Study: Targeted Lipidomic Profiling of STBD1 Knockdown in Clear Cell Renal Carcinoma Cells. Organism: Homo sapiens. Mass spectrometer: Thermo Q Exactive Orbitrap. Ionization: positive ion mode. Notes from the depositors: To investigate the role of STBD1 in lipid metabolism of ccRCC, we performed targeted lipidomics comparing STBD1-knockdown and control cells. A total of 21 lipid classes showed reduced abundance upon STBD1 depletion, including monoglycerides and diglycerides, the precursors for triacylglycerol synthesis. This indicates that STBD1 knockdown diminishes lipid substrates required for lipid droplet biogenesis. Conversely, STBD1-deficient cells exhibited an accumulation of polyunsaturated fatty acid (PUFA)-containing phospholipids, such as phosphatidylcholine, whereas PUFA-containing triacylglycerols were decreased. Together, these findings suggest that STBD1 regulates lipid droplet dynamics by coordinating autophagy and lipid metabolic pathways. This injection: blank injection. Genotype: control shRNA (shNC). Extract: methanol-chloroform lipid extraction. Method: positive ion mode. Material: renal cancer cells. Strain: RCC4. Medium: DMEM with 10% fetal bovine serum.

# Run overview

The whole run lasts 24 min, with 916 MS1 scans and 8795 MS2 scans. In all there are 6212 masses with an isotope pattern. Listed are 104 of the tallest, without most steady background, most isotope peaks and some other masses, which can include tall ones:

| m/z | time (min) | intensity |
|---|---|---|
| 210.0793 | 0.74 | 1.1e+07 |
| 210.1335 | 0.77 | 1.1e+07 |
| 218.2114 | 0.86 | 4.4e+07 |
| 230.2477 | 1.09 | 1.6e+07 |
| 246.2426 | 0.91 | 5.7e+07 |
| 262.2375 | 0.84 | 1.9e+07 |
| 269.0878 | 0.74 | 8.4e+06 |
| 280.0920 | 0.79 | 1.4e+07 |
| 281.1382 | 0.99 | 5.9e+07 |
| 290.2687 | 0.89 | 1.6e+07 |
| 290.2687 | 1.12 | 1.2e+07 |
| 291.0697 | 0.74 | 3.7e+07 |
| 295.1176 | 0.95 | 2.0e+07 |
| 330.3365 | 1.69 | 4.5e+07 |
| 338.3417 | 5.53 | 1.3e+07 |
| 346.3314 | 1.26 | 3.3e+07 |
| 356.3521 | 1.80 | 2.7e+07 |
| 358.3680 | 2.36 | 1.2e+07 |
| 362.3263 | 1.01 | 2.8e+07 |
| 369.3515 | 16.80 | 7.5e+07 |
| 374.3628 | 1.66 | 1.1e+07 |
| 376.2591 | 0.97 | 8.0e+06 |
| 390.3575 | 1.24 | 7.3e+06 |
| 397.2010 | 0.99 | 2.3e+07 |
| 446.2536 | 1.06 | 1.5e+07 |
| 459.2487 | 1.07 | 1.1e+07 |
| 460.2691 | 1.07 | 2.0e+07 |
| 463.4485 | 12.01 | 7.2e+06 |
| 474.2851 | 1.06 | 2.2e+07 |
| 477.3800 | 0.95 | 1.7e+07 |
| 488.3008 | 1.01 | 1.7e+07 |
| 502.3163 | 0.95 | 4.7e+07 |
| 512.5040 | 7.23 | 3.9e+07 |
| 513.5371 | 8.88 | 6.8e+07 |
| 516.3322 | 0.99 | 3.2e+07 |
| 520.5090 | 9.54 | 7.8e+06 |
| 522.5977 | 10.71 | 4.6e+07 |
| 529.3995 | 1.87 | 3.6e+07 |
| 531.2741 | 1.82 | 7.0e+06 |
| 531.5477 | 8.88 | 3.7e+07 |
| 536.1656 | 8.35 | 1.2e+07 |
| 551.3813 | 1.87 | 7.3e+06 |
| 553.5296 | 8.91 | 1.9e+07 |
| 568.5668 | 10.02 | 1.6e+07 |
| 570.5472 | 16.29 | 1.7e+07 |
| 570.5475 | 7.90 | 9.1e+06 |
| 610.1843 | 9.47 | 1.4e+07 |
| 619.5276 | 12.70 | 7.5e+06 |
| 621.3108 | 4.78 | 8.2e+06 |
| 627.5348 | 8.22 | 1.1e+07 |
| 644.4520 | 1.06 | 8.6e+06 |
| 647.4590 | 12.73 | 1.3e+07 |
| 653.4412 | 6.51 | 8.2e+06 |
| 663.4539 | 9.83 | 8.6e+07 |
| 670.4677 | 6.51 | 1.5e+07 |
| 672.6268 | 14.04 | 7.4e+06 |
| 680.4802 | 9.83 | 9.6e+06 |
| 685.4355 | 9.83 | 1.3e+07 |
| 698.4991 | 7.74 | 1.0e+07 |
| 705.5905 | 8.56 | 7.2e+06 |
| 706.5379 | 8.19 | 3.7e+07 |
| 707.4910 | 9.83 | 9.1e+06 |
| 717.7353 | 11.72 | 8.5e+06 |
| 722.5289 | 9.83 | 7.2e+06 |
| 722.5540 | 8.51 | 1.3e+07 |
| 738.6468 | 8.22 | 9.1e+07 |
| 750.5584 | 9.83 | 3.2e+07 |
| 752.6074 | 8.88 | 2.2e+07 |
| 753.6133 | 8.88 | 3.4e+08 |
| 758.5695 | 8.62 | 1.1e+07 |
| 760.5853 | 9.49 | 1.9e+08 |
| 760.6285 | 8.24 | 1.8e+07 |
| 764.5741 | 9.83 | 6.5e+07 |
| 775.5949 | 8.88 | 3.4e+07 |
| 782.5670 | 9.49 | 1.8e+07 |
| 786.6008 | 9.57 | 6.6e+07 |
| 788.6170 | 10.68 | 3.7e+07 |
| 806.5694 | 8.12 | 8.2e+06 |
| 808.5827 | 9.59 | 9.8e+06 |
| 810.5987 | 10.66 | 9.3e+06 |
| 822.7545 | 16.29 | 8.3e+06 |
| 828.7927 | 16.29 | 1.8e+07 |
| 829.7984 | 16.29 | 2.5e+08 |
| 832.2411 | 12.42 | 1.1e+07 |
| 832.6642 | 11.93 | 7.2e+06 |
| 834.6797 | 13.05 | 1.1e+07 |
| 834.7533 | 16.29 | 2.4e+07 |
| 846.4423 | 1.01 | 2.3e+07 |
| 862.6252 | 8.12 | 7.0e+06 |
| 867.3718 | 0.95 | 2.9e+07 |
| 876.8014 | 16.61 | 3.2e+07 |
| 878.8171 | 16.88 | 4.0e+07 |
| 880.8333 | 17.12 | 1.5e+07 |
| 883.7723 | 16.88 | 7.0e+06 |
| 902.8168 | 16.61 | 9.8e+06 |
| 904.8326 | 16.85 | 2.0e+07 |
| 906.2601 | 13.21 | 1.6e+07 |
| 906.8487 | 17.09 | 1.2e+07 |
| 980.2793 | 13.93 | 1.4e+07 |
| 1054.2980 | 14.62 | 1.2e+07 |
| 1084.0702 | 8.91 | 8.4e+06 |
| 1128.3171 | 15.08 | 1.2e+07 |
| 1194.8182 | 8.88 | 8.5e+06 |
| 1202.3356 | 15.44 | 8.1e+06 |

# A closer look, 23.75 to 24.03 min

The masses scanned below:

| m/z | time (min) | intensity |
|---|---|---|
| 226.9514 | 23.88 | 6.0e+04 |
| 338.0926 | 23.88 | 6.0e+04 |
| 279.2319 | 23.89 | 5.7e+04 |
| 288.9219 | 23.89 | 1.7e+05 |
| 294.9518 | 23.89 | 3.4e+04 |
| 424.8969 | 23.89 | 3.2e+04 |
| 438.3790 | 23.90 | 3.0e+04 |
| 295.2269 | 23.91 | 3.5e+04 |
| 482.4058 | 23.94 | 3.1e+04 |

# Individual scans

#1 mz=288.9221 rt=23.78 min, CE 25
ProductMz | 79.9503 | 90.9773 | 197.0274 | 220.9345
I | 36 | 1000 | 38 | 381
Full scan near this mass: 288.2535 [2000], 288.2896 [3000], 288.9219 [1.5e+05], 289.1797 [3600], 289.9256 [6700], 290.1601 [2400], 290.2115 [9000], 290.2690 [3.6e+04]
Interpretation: Likely inorganic or metal-containing ion.

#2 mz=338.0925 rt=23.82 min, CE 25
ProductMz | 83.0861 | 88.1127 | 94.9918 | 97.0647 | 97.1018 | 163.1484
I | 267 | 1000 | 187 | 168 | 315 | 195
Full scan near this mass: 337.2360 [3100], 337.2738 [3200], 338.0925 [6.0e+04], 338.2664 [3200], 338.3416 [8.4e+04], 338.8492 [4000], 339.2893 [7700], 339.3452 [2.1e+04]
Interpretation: Small ions: 97.1018 C7H13+, 88.1127 C5H14N+, 83.0861 C6H11+. Formula: undetermined. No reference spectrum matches. The spectrum may be mixed.

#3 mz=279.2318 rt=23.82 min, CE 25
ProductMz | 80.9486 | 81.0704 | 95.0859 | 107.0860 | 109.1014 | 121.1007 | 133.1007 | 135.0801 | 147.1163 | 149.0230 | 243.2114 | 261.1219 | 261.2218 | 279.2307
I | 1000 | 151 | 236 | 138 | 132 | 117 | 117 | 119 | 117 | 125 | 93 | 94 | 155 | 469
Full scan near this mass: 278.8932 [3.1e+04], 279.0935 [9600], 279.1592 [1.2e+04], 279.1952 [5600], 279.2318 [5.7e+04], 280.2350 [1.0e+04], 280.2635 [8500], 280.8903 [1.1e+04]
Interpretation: The ion is C18H31O2+. This scan alone may not settle the call. The spectrum may be mixed.

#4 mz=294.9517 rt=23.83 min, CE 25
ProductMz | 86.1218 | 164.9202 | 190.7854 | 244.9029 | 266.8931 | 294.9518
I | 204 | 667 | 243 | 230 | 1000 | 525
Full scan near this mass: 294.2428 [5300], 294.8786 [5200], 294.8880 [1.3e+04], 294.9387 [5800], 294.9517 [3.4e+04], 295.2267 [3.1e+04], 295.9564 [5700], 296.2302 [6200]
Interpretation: Likely inorganic or metal-containing ion. The spectrum may be mixed.

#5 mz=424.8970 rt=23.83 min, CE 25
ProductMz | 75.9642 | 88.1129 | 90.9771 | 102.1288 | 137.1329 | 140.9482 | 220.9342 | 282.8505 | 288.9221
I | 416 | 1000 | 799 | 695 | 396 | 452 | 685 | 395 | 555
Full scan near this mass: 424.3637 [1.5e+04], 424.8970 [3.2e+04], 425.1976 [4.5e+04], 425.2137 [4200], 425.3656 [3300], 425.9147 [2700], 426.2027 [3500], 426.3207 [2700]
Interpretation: Likely inorganic or metal-containing ion. The spectrum may be mixed.

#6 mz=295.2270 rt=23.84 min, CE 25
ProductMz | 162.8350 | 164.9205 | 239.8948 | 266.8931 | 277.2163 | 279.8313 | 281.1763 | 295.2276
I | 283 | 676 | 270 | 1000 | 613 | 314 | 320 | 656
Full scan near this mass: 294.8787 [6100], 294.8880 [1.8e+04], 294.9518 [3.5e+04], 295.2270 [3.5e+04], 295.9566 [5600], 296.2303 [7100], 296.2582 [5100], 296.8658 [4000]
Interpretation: Tentative composition C18H31O3+. This scan alone may not settle the call. Some main peaks are unassigned, so the spectrum may be mixed. The spectrum may be mixed.

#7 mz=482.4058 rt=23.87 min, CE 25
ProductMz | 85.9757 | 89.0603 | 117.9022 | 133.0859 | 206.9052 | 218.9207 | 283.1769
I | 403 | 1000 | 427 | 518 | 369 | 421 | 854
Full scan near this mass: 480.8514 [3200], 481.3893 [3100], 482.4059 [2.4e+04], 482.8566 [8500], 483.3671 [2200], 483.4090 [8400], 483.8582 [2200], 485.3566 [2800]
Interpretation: C25H56NO7+; most likely C25H52O7 as [M+NH4]+. No structure assigned. Class: Organooxygen compounds. This scan alone may not settle the call.
Assigned peaks: 283.1769 C12H27O7+ (C13H29N lost)
Chance of each structure for C25H52O7 [M+NH4]+: CCCCCCCCCCCCCOCCOCCOCCOCCOCCOCCO 0.25 | CCCCCCCCCCCC(C)OCCOCCOCCOCCOCCOCCO (in silico) 0.05 | other 0.70

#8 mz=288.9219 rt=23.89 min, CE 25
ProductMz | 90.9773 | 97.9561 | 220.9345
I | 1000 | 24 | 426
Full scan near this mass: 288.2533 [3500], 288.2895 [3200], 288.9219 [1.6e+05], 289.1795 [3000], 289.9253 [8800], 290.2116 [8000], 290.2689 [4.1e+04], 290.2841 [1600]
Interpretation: Likely inorganic or metal-containing ion.

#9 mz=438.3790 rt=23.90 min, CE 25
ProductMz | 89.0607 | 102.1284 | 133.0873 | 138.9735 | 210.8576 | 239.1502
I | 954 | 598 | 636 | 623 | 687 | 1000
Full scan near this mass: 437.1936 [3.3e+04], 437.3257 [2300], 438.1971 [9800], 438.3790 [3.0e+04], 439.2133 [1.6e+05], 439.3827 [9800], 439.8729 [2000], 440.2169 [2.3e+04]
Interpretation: Tentative composition C23H52NO6+. Class: Organooxygen compounds.
Assigned peaks: 239.1502 C10H23O6+ (C13H29N lost)

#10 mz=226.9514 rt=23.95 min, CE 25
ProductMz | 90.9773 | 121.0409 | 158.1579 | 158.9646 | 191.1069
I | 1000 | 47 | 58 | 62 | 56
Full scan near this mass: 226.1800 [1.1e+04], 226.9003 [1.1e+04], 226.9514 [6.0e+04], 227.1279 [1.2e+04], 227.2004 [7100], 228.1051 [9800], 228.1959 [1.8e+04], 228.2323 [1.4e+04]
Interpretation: Likely salt cluster ion.

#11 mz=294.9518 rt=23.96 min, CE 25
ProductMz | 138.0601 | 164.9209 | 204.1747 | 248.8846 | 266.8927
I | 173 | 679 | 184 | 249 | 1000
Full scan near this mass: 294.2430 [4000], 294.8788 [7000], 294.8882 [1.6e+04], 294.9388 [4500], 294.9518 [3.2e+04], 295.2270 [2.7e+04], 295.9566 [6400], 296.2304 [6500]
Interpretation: Likely inorganic or metal-containing ion. The spectrum may be mixed.

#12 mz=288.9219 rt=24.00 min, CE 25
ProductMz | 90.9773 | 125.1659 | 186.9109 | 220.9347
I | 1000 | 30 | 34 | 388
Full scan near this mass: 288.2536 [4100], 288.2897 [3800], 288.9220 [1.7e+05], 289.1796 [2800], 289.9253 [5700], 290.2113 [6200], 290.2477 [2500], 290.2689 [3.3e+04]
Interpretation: Likely inorganic or metal-containing ion.

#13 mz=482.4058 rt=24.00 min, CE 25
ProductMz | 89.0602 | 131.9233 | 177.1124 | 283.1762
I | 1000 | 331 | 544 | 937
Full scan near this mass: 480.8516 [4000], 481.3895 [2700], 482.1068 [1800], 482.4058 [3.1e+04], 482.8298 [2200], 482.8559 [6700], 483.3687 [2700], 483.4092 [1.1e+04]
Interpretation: C25H56NO7+; most likely C25H52O7 as [M+NH4]+. No structure assigned. Class: Organooxygen compounds. This scan alone may not settle the call.
Assigned peaks: 283.1762 C12H27O7+ (C13H29N lost)

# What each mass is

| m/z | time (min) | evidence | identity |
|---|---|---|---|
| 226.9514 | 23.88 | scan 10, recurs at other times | probably a salt cluster ion (perhaps background, or a peak's tail) |
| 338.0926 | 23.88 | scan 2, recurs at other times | unknown (perhaps background, or a peak's tail) |
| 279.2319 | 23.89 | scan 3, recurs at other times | probably C18H31O2+ (the spectrum may be mixed) (perhaps background, or a peak's tail) |
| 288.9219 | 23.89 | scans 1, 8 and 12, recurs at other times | probably an inorganic or metal-containing ion (perhaps background, or a peak's tail) |
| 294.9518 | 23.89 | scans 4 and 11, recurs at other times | probably an inorganic or metal-containing ion (perhaps background, or a peak's tail) |
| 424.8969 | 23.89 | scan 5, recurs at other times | probably an inorganic or metal-containing ion (perhaps background, or a peak's tail) |
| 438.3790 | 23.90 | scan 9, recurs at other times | tentatively C23H52NO6+ (perhaps background, or a peak's tail) |
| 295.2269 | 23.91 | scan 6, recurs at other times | tentatively C18H31O3+ (the spectrum may be mixed) (perhaps background, or a peak's tail) |
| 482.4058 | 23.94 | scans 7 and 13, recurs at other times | probably C25H52O7 [M+NH4]+ (perhaps background, or a peak's tail) |